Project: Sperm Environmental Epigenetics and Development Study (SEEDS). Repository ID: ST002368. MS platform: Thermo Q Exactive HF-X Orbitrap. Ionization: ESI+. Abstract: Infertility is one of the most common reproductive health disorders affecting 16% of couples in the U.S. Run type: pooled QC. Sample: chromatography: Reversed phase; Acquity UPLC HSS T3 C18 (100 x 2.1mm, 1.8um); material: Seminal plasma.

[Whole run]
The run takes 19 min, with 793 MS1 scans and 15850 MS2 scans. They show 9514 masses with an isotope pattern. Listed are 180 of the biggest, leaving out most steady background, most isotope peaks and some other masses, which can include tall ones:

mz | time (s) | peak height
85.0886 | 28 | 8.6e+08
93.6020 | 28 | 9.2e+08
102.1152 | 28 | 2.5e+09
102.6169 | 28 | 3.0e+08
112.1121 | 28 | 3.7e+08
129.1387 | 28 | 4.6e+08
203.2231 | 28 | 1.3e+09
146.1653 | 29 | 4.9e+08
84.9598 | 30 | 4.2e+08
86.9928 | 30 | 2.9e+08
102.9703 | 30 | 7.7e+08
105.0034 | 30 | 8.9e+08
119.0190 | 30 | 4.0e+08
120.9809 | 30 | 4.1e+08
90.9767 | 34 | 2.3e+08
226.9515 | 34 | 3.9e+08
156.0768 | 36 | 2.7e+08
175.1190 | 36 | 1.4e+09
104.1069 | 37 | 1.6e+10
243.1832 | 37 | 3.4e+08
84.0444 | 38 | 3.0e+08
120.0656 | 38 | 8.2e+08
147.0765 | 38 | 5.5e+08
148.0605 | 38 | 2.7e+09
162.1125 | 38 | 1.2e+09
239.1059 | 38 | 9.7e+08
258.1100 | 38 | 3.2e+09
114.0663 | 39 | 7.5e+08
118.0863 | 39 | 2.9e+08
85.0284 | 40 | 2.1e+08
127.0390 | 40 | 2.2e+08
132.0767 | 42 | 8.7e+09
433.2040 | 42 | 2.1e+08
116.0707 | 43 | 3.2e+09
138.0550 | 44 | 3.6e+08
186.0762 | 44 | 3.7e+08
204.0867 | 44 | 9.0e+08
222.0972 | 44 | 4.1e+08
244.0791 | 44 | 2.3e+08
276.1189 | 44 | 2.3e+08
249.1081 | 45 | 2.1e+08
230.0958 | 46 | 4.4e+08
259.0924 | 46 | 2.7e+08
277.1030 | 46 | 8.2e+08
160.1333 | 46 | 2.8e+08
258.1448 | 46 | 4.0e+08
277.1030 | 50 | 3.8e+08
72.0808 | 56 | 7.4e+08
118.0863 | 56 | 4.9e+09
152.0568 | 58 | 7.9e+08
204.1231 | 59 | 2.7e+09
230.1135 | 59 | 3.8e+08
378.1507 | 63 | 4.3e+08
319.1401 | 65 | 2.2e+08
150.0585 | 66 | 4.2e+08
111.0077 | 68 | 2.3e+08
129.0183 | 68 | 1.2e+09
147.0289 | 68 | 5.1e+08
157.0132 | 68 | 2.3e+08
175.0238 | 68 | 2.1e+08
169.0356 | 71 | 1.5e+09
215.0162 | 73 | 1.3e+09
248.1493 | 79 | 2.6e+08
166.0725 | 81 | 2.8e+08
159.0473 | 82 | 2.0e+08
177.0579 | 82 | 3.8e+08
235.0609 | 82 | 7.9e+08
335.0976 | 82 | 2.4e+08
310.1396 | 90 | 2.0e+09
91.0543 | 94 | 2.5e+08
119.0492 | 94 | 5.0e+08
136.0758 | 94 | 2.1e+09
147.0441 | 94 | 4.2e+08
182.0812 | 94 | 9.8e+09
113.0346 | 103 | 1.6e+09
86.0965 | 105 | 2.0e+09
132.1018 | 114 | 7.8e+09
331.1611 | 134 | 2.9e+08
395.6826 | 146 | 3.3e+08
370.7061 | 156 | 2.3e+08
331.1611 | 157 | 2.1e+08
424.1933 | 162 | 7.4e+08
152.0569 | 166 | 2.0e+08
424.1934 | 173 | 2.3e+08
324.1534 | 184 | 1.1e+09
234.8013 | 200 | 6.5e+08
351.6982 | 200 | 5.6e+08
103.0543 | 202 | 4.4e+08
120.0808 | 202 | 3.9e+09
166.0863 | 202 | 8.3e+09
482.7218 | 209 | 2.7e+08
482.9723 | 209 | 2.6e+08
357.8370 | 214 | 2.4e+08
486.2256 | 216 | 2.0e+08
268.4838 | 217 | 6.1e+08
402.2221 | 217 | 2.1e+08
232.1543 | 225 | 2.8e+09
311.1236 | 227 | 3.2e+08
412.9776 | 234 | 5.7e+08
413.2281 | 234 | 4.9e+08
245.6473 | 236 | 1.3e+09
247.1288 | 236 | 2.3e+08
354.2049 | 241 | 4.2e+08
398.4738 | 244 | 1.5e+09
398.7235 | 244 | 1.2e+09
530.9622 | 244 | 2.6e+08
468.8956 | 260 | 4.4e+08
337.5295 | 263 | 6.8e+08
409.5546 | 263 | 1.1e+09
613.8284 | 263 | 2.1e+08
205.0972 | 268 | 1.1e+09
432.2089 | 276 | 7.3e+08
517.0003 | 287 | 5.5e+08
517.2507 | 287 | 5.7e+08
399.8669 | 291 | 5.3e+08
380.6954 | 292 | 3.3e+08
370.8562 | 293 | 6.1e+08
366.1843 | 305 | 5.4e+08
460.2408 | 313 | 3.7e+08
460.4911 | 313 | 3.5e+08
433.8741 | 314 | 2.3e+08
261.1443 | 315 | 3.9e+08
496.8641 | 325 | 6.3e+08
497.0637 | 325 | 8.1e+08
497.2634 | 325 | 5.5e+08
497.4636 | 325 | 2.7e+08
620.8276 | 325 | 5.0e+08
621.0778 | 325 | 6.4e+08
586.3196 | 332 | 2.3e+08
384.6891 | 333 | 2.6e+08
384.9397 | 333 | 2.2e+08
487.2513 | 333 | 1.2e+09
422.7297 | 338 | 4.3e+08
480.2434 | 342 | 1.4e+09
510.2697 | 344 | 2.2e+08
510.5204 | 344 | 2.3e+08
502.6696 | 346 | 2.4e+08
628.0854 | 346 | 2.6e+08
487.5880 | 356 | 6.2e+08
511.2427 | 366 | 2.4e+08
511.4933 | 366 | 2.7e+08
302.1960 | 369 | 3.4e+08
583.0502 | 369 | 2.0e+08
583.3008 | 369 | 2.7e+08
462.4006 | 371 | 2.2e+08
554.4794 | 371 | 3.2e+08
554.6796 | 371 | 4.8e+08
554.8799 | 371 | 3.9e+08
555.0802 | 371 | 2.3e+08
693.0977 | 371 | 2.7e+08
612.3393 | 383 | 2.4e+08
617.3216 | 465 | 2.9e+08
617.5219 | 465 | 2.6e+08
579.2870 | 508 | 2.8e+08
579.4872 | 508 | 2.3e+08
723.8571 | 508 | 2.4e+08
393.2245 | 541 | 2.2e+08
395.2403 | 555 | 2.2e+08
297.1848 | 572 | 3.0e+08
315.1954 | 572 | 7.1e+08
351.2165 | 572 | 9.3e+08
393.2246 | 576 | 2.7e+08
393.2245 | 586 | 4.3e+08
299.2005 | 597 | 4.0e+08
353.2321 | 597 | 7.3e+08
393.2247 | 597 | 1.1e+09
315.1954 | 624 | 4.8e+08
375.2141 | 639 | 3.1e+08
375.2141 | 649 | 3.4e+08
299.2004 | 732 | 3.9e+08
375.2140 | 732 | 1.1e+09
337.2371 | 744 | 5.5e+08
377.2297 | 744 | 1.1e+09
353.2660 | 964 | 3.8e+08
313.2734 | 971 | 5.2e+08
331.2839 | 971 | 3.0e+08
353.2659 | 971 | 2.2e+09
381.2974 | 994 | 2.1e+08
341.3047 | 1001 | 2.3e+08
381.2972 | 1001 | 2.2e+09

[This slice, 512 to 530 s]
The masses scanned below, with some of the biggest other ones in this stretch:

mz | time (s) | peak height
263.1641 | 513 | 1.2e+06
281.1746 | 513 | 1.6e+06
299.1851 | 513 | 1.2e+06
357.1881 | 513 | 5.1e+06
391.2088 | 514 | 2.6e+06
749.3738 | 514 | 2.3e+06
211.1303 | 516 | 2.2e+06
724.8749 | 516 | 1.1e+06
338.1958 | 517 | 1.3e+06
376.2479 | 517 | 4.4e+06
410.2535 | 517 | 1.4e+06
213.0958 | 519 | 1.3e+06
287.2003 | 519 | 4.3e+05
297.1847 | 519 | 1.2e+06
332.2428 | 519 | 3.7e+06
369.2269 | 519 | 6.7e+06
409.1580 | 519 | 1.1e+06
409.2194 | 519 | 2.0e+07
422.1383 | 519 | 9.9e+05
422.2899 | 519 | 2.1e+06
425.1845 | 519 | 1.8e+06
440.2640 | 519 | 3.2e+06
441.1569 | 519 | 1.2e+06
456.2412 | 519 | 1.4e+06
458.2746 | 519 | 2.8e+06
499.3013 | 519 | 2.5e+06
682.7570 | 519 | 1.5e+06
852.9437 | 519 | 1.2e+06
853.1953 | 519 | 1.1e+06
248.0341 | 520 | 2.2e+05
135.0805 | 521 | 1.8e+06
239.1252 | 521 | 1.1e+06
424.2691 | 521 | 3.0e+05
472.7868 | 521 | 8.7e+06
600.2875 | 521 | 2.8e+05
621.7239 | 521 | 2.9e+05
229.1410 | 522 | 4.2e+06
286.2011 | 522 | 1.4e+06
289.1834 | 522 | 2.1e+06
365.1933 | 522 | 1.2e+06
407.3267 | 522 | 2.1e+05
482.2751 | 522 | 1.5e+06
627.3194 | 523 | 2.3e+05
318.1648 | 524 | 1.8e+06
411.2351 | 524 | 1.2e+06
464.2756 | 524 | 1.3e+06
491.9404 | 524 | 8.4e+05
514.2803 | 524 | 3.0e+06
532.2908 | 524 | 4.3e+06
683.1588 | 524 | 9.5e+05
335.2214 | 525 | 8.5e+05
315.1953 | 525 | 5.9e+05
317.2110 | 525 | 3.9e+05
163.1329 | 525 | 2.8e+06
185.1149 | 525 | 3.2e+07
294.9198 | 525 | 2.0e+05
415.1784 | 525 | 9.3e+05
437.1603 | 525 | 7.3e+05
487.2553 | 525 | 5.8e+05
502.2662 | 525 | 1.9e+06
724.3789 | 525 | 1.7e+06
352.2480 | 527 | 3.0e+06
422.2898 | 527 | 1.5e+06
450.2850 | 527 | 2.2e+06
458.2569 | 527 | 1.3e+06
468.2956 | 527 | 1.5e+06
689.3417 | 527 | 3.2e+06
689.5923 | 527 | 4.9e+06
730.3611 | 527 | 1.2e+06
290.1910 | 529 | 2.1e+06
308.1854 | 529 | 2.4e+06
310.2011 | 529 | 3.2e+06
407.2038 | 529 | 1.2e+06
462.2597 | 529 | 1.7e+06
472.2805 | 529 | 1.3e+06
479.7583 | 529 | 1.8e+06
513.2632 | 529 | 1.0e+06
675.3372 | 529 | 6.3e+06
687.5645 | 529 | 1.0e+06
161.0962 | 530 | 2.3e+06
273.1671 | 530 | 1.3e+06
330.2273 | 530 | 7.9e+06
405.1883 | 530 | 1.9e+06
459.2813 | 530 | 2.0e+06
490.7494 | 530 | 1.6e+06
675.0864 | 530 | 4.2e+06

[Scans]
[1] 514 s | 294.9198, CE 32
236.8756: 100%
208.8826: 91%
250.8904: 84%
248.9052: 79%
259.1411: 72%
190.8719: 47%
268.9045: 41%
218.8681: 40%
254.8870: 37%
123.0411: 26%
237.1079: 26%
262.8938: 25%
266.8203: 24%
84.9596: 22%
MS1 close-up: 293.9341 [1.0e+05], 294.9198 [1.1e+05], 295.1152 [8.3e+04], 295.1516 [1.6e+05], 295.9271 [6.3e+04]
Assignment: Reads as inorganic or metal-containing ion. Estimated probability 0.80. The spectrum may be mixed.

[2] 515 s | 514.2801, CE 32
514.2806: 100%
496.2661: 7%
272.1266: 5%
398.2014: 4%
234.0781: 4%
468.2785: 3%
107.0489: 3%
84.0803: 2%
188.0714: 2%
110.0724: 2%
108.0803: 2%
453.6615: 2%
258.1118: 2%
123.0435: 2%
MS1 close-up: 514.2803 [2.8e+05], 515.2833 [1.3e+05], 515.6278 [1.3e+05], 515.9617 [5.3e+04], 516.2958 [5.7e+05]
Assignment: Best ion formula, uncertain: C29H40NO7+. This scan alone may not settle the call. Estimated probability 0.79.
Assigned peaks: 84.0803 = C5H10N+ | 107.0489 = C7H7O+ | 108.0803 = C7H10N+ | 123.0435 = C7H7O2+ | 188.0714 = C11H10NO2+ | 258.1118 = C15H16NO3+ | 272.1266 = C13H20O6+• | 514.2806 = C29H40NO7+ precursor

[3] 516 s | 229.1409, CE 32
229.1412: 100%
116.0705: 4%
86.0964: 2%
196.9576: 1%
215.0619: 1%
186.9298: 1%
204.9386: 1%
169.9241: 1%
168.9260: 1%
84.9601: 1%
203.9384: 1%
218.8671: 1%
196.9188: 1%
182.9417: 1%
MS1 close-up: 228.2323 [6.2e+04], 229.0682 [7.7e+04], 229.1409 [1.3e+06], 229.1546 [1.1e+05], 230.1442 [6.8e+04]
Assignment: Reads as inorganic or metal-containing ion. This scan alone may not settle the call. Estimated probability 0.78.

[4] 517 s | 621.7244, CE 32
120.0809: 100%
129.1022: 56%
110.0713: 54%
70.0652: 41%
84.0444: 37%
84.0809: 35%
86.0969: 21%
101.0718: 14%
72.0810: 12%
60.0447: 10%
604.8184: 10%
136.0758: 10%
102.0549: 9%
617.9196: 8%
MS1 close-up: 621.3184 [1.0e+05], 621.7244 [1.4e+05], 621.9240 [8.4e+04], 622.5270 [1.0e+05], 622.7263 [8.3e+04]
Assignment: Small ions: 136.0758 C8H10NO+, 129.1022 C6H13N2O+, 120.0809 C8H10N+, 110.0713 C5H8N3+, 102.0549 C4H8NO2+, 86.0969 C5H12N+, 84.0809 C5H10N+, 84.0444 C4H6NO+, 72.0810 C4H10N+, 70.0652 C4H8N+, 60.0447 C2H6NO+. Often a marker: 120.0809 (phenylalanine immonium), 110.0713 (histidine immonium), 86.0969 (leucine or isoleucine immonium); isomers are possible. The spectrum may be mixed.

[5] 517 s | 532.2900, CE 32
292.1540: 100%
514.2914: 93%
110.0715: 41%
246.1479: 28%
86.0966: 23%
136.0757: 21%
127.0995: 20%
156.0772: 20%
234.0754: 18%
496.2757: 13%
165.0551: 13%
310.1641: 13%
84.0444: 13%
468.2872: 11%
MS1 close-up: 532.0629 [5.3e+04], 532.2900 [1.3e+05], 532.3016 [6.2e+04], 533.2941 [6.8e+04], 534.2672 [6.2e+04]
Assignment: Small ions: 156.0772 C6H10N3O2+, 136.0757 C8H10NO+, 110.0715 C5H8N3+, 86.0966 C5H12N+, 84.0444 C4H6NO+. Often a marker: 136.0757 (tyrosine immonium), 110.0715 (histidine immonium), 86.0966 (leucine or isoleucine immonium); isomers are possible.

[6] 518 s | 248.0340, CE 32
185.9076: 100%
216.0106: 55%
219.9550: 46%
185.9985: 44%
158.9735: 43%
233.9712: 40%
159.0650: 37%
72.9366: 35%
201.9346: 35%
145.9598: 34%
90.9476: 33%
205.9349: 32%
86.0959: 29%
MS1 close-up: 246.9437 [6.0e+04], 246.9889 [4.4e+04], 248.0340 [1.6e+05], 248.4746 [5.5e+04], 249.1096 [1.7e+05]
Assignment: Reads as inorganic or metal-containing ion. This scan alone may not settle the call. Estimated probability 0.78.

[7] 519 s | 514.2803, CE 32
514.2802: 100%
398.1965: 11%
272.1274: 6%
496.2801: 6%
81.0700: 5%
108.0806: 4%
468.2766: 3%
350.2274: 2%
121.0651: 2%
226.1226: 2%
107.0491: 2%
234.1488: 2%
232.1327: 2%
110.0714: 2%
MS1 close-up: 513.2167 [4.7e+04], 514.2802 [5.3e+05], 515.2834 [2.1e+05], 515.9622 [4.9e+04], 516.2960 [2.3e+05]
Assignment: Best ion formula, uncertain: C29H40NO7+. Estimated probability 0.81.
Assigned peaks: 81.0700 = C6H9+ | 107.0491 = C7H7O+ | 108.0806 = C7H10N+ | 121.0651 = C8H9O+ | 226.1226 = C15H16NO+ | 232.1327 = C14H18NO2+ | 234.1488 = C14H20NO2+ | 272.1274 = C16H18NO3+ | 398.1965 = C23H28NO5+ | 514.2802 = C29H40NO7+ precursor

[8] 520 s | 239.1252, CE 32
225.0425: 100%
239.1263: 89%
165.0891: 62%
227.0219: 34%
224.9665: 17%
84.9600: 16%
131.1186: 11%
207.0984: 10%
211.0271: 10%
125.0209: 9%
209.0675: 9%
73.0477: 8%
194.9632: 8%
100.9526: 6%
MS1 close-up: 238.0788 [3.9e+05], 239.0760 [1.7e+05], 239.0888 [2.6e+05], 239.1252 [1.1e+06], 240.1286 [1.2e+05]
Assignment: Reads as siloxane background ion. Estimated probability 0.95.

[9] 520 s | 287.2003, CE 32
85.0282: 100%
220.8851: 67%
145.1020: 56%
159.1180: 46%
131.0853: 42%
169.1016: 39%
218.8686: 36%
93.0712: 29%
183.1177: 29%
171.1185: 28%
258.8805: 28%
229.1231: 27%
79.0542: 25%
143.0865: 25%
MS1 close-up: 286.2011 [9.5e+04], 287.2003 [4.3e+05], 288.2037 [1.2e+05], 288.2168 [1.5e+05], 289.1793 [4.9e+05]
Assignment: Small ions: 169.1016 C13H13+, 131.0853 C10H11+, 85.0282 C4H5O2+, 79.0542 C6H7+.

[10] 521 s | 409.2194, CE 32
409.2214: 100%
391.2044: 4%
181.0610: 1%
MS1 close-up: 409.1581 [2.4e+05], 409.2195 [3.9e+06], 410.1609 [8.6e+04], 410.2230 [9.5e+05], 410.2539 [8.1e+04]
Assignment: Best ion formula, uncertain: C20H34NaO7+. This scan alone may not settle the call.

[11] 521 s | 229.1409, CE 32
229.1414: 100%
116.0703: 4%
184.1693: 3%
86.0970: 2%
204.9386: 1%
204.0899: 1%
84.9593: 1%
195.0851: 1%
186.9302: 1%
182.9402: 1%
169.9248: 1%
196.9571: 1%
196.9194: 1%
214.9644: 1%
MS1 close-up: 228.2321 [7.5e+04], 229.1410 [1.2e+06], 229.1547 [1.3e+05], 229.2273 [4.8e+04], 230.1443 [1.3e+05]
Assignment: Reads as inorganic or metal-containing ion. This scan alone may not settle the call. Estimated probability 0.78.

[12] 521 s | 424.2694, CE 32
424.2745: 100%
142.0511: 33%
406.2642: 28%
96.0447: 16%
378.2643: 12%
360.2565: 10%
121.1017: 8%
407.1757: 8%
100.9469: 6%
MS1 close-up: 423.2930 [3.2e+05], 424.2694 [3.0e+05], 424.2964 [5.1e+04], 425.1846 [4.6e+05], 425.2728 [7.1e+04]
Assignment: Neutral losses: CH2O2 to 378.2643. Small ions: 121.1017 C9H13+, 96.0447 C5H6NO+.

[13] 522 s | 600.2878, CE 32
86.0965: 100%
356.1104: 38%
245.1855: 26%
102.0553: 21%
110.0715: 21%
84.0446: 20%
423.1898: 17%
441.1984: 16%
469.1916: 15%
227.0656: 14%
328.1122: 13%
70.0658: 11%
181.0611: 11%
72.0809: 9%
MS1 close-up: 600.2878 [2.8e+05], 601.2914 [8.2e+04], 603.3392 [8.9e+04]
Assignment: C26H42N5O11+; most likely C26H41N5O11 as [M+H]+. No structure assigned. Estimated probability 0.89.
Assigned peaks: 70.0658 = C4H8N+ | 72.0809 = C4H10N+ | 84.0446 = C4H6NO+ | 86.0965 = C5H12N+ | 102.0553 = C4H8NO2+ | 110.0715 = C5H8N3+ | 181.0611 = C8H9N2O3+ | 227.0656 = C9H11N2O5+ | 245.1855 = C12H25N2O3+ | 423.1898 = C21H29NO8+• | 441.1984 = C19H29N4O8+ | 469.1916 = C20H29N4O9+

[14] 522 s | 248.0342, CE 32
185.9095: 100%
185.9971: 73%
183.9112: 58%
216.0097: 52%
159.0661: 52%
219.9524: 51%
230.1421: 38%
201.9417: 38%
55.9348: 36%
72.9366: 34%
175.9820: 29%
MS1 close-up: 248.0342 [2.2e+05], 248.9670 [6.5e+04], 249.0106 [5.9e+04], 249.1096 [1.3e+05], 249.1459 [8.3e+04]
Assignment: Reads as inorganic or metal-containing ion. Estimated probability 0.80.

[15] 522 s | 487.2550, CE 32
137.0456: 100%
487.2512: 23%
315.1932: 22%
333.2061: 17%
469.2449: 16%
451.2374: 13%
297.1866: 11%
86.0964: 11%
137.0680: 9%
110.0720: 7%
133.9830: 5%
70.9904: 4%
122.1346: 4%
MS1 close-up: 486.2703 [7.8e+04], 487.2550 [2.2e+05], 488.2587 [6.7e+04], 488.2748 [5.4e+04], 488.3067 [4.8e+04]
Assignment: C25H35N4O6+; most likely C25H34N4O6 as [M+H]+. No structure assigned. This scan alone may not settle the call. Estimated probability 0.75.
Assigned peaks: 86.0964 = C5H12N+ | 110.0720 = C5H8N3+ | 137.0456 = C5H5N4O+ | 333.2061 = C20H29O4+ | 469.2449 = C25H33N4O5+ | 487.2512 = C25H35N4O6+ precursor

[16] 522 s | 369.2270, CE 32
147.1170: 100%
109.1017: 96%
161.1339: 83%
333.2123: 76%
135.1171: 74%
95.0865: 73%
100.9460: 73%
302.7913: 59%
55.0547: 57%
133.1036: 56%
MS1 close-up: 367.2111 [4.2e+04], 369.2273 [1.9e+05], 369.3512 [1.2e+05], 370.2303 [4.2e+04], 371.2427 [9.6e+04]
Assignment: Composition C20H33O6+; not identified further. Estimated probability 0.93.
Assigned peaks: 55.0547 = C4H7+ | 95.0865 = C7H11+ | 109.1017 = C8H13+ | 135.1171 = C10H15+ | 147.1170 = C11H15+

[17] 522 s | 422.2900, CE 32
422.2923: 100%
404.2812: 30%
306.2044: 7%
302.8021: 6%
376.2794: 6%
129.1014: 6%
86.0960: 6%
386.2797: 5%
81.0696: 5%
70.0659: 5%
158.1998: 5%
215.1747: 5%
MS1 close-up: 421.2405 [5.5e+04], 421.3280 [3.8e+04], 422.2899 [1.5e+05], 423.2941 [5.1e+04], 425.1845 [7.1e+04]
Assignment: Composition C24H40NO5+; not identified further. Estimated probability 0.92.
Assigned peaks: 70.0659 = C4H8N+ | 81.0696 = C6H9+ | 86.0960 = C5H12N+ | 404.2812 = C24H38NO4+ | 422.2923 = C24H40NO5+ precursor
Candidates for C24H39NO5 [M+H]+, with the chance of each: CCC(C)CC(=O)Oc1ccc(C(O)C(N)C(C)(C)C)cc1OC(=O)CC(C)CC 14% | COCCNC(C)C1CCC2(O)C3=CC(=O)C4CC(O)C(O)CC4(C)C3CCC12C 4% | something else 82%

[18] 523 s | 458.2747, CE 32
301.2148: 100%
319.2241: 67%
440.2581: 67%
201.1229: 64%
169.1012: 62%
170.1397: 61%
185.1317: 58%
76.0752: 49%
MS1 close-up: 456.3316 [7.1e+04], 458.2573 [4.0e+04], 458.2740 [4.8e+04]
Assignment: Best ion formula, uncertain: C23H40NO8+. This scan alone may not settle the call.

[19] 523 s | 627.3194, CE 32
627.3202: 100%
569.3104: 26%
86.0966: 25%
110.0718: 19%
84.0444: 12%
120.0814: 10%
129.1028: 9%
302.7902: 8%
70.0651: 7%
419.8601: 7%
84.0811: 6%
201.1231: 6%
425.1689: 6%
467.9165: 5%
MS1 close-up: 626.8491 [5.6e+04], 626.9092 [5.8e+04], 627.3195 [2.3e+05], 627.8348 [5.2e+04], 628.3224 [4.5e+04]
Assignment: Small ions: 129.1028 C6H13N2O+, 120.0814 C8H10N+, 110.0718 C5H8N3+, 86.0966 C5H12N+, 84.0811 C5H10N+, 84.0444 C4H6NO+, 70.0651 C4H8N+. Often a marker: 120.0814 (phenylalanine immonium), 110.0718 (histidine immonium), 86.0966 (leucine or isoleucine immonium); isomers are possible.

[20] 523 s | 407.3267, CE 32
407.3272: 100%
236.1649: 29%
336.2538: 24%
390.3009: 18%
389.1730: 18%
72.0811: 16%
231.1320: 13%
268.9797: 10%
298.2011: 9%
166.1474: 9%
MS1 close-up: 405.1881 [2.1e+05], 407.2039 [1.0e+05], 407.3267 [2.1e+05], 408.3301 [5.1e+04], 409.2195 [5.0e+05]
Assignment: Composition C24H43N2O3+; not identified further. Estimated probability 0.95.
Assigned peaks: 72.0811 = C4H10N+ | 236.1649 = C14H22NO2+ | 336.2538 = C20H34NO3+ | 390.3009 = C24H40NO3+ | 407.3272 = C24H43N2O3+ precursor

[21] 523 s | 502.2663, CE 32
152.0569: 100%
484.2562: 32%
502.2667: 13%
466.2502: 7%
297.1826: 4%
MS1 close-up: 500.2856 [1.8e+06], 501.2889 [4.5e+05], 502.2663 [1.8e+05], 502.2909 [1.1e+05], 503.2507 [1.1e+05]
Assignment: Best ion formula, uncertain: C25H36N5O6+. Estimated probability 0.66.
Assigned peaks: 152.0569 = C5H6N5O+ | 484.2562 = C25H34N5O5+ | 502.2667 = C25H36N5O6+ precursor
Candidates for C25H35N5O6 [M+H]+, with the chance of each: O=C(CCCC=CCC1C(=O)CC(O)C1C=CC(O)CCCCCO)Nc1nc2[nH]cnc2c(=O)[nH]1 (in silico) 12% | something else 88%

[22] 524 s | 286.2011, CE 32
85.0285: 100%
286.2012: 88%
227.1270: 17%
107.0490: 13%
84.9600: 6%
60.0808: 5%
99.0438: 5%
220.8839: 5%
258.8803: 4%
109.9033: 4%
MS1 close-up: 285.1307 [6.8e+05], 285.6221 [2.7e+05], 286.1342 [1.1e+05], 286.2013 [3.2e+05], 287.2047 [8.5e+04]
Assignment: Composition C15H28NO4+; not identified further. Estimated probability 1.00.
Assigned peaks: 60.0808 = C3H10N+ | 85.0285 = C4H5O2+ | 99.0438 = C5H7O2+ | 107.0490 = C7H7O+ | 227.1270 = C12H19O4+ | 286.2012 = C15H28NO4+ precursor

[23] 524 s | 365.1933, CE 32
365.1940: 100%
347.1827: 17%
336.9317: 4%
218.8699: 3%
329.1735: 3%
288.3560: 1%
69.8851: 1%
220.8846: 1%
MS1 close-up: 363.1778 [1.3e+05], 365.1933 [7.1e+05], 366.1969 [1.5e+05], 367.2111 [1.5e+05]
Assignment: C18H30NaO6+; most likely C18H30O6 as [M+Na]+. No structure assigned. Estimated probability 0.83.
Assigned peaks: 347.1827 = C18H28NaO5+ | 365.1940 = C18H30NaO6+ precursor
Candidates for C18H30O6 [M+Na]+, with the chance of each: 2,3-Dinor-6-keto-prostaglandin F1 a, CCCCCC(O)C=CC1C(O)CC(O)C1CC(=O)CCC(=O)O 34% | 2,3-Dinor-TXB2 (LMFA03030003), CCCCCC(O)C=CC1OC(O)CC(O)C1CC=CCC(=O)O 9% | something else 57%

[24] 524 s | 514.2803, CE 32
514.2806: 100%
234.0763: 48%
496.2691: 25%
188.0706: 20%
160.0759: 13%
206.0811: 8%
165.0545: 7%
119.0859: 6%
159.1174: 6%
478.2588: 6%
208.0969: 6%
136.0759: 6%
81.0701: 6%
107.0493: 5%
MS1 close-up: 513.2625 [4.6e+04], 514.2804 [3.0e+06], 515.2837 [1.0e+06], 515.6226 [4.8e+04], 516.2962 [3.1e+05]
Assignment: Best ion formula, uncertain: C29H40NO7+. Estimated probability 0.77.
Assigned peaks: 81.0701 = C6H9+ | 107.0493 = C7H7O+ | 119.0859 = C9H11+ | 136.0759 = C8H10NO+ | 159.1174 = C12H15+ | 160.0759 = C10H10NO+ | 165.0545 = C9H9O3+ | 188.0706 = C11H10NO2+ | 206.0811 = C11H12NO3+ | 208.0969 = C11H14NO3+ | 234.0763 = C12H12NO4+ | 478.2588 = C29H36NO5+ | 496.2691 = C29H38NO6+ | 514.2806 = C29H40NO7+ precursor

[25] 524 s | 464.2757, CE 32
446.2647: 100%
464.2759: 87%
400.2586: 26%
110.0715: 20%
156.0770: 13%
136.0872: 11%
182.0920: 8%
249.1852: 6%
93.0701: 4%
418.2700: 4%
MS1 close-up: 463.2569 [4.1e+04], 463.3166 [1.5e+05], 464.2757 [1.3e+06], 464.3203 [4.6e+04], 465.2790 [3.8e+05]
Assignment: C24H38N3O6+; most likely C24H37N3O6 as [M+H]+. No structure assigned. Estimated probability 0.91.
Assigned peaks: 93.0701 = C7H9+ | 110.0715 = C5H8N3+ | 136.0872 = C7H10N3+ | 156.0770 = C6H10N3O2+ | 182.0920 = C8H12N3O2+ | 249.1852 = C16H25O2+ | 400.2586 = C23H34N3O3+ | 418.2700 = C23H36N3O4+ | 446.2647 = C24H36N3O5+ | 464.2759 = C24H38N3O6+ precursor

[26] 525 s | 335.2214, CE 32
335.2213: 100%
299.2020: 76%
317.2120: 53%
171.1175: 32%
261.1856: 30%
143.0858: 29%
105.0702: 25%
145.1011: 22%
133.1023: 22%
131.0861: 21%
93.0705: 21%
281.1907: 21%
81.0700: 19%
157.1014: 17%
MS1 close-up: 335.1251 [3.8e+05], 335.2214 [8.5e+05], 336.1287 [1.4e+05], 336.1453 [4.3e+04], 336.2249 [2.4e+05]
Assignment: Neutral losses: H2O to 317.2120, 3 H2O to 281.1907. Small ions: 171.1175 C13H15+, 157.1014 C12H13+, 145.1011 C11H13+, 143.0858 C11H11+, 131.0861 C10H11+, 105.0702 C8H9+, 93.0705 C7H9+, 81.0700 C6H9+.

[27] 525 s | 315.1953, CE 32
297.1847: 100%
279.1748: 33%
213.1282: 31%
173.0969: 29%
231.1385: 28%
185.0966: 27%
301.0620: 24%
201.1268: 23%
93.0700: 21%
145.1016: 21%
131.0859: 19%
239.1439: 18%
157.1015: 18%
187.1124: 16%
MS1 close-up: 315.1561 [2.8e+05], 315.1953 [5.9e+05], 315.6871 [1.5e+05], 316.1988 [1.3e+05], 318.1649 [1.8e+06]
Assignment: Neutral losses: H2O to 297.1847, 2 H2O to 279.1748. Small ions: 157.1015 C12H13+, 145.1016 C11H13+, 131.0859 C10H11+, 93.0700 C7H9+.

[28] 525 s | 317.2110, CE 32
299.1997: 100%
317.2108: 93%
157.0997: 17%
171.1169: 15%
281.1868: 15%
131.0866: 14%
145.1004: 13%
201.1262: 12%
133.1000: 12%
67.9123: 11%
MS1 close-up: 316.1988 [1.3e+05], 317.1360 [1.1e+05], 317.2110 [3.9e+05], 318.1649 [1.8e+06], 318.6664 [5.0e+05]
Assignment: Composition C20H29O3+; not identified further.

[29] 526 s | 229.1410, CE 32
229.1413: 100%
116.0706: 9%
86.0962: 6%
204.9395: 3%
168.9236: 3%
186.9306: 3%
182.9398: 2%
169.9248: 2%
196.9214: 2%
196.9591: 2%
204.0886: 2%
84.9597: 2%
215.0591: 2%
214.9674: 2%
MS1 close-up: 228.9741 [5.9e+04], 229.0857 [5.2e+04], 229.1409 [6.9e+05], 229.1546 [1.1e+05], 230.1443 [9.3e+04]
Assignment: Reads as inorganic or metal-containing ion. This scan alone may not settle the call. Estimated probability 0.78.

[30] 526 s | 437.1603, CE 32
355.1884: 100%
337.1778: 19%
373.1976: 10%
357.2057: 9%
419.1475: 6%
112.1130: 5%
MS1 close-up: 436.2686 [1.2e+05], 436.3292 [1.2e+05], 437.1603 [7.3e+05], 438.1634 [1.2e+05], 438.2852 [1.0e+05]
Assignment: C20H30NaO7S+; most likely C20H30O7S as [M+Na]+. No structure assigned. Estimated probability 0.96.
Assigned peaks: 355.1884 = C20H28NaO4+ | 373.1976 = C20H30NaO5+

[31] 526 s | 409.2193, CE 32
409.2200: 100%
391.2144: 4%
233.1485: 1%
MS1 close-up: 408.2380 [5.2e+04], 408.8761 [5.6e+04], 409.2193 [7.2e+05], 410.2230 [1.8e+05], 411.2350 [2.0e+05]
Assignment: Best ion formula, uncertain: C20H34NaO7+. This scan alone may not settle the call.

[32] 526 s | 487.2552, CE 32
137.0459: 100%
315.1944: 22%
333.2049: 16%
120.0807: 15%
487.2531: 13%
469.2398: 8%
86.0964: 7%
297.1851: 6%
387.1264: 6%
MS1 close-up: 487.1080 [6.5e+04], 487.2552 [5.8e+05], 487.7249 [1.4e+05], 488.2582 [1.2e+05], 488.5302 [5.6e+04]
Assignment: C25H35N4O6+; most likely C25H34N4O6 as [M+H]+. No structure assigned. This scan alone may not settle the call. Estimated probability 0.75.
Assigned peaks: 86.0964 = C5H12N+ | 120.0807 = C8H10N+ | 137.0459 = C5H5N4O+ | 297.1851 = C20H25O2+ | 315.1944 = C18H25N3O2+• | 333.2049 = C18H27N3O3+• | 487.2531 = C25H35N4O6+ precursor

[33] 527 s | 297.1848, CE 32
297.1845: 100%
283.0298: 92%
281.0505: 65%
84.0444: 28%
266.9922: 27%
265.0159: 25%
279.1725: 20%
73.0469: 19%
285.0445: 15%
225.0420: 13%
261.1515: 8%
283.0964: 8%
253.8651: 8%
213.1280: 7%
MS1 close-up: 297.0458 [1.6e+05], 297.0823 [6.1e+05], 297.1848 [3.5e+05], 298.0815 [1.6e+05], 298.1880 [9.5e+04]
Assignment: Reads as magnesium adduct ion (MgC14H29N2OS+). Estimated probability 0.95. The spectrum may be mixed.

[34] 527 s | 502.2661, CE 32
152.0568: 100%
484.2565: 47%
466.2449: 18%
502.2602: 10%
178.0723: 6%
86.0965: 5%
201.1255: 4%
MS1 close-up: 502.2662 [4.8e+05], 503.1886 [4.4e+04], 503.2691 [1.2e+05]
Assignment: C25H36N5O6+; most likely C25H35N5O6 as [M+H]+. No structure assigned. Estimated probability 0.74.
Assigned peaks: 86.0965 = C5H12N+ | 152.0568 = C5H6N5O+ | 178.0723 = C7H8N5O+ | 466.2449 = C25H32N5O4+ | 484.2565 = C25H34N5O5+
Candidates for C25H35N5O6 [M+H]+, with the chance of each: O=C(CCCC=CCC1C(=O)CC(O)C1C=CC(O)CCCCCO)Nc1nc2[nH]cnc2c(=O)[nH]1 (in silico) 16% | something else 84%

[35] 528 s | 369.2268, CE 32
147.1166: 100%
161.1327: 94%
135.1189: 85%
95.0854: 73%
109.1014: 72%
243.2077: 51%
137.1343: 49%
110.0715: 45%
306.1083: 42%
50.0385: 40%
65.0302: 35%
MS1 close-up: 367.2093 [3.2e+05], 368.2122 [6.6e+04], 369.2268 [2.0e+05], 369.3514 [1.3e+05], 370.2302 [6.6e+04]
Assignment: Best ion formula, uncertain: C20H33O6+.

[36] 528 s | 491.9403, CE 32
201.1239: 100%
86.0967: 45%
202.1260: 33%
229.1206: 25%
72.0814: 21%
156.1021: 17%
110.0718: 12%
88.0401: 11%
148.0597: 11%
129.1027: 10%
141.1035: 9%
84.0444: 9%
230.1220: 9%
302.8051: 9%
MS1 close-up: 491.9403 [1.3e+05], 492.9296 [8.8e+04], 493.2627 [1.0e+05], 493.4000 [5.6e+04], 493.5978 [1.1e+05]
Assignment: Small ions: 156.1021 C8H14NO2+, 129.1027 C6H13N2O+, 86.0967 C5H12N+, 84.0444 C4H6NO+, 72.0814 C4H10N+. Often a marker: 86.0967 (leucine or isoleucine immonium); isomers are possible.

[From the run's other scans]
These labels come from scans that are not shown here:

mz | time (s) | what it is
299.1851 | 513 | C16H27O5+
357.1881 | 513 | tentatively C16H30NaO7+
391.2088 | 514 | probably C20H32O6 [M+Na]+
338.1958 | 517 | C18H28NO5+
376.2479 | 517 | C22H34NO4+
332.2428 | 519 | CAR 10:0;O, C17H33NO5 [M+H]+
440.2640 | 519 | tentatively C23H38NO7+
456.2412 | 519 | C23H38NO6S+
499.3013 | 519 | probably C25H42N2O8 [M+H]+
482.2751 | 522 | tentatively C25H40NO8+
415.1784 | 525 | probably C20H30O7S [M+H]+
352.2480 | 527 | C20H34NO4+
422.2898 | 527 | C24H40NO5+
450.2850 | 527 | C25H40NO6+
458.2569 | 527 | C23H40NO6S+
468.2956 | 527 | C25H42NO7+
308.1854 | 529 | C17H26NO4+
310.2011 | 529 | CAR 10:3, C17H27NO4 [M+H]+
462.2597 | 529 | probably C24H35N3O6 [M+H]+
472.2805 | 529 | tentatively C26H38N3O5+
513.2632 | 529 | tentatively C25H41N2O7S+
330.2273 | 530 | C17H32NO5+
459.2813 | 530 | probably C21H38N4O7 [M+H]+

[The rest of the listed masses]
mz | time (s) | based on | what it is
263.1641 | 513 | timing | probably [M+H-2H2O]+ of the molecule that gives 299.1851 (C16H26O5)
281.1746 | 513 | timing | probably [M+H-H2O]+ of the molecule that gives 299.1851 (C16H26O5)
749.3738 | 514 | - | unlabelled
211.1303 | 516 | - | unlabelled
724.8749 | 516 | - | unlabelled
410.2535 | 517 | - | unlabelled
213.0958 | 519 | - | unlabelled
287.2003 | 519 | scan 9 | unlabelled
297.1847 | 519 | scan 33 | probably a magnesium adduct ion
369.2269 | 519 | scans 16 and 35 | C20H33O6+
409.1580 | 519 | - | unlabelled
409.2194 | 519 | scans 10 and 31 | tentatively C20H34NaO7+
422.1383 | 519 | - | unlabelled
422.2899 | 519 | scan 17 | C24H40NO5+
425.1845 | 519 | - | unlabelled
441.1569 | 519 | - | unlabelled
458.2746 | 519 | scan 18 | tentatively C23H40NO8+
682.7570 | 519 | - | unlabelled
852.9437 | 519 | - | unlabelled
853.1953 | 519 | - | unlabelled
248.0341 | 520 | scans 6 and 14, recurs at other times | probably an inorganic or metal-containing ion (perhaps background, or a peak's tail)
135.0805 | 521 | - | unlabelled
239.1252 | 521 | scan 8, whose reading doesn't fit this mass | unlabelled
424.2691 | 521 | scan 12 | unlabelled
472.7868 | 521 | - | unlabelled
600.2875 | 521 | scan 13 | probably C26H41N5O11 [M+H]+
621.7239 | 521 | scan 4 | unlabelled
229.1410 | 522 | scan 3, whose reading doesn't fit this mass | unlabelled
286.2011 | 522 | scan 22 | C15H28NO4+
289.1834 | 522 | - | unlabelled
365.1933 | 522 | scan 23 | probably C18H30O6 [M+Na]+
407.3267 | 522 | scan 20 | C24H43N2O3+
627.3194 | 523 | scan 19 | unlabelled
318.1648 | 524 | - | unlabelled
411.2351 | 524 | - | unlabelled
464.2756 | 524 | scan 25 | probably C24H37N3O6 [M+H]+
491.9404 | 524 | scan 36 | unlabelled
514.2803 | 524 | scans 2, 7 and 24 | tentatively C29H40NO7+
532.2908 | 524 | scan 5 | unlabelled
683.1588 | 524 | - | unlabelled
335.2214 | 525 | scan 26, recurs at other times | unlabelled (perhaps background, or a peak's tail)
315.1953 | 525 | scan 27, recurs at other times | unlabelled (perhaps background, or a peak's tail)
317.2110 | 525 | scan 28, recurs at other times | probably C20H29O3+ (perhaps background, or a peak's tail)
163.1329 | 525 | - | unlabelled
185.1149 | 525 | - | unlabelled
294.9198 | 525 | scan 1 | probably an inorganic or metal-containing ion
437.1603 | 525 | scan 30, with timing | probably [M+Na]+ of the molecule that gives 415.1784 (C20H30O7S)
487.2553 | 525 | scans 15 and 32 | probably C25H34N4O6 [M+H]+
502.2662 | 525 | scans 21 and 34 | probably C25H35N5O6 [M+H]+
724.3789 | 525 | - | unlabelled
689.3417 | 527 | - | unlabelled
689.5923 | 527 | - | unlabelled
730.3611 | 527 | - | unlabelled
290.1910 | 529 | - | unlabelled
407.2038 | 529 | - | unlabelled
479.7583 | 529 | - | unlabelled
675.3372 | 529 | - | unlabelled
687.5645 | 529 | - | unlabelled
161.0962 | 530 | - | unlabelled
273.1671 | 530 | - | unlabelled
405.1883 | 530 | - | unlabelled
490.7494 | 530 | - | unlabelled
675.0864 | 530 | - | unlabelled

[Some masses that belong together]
- At 513 s, 3 masses probably come from one molecule, C16H26O5: 299.1851 [M+H]+, 281.1746 [M+H-H2O]+ and 263.1641 [M+H-2H2O]+.
- At 525 s, 2 masses probably come from one molecule, C20H30O7S: 415.1784 [M+H]+ and 437.1603 [M+Na]+.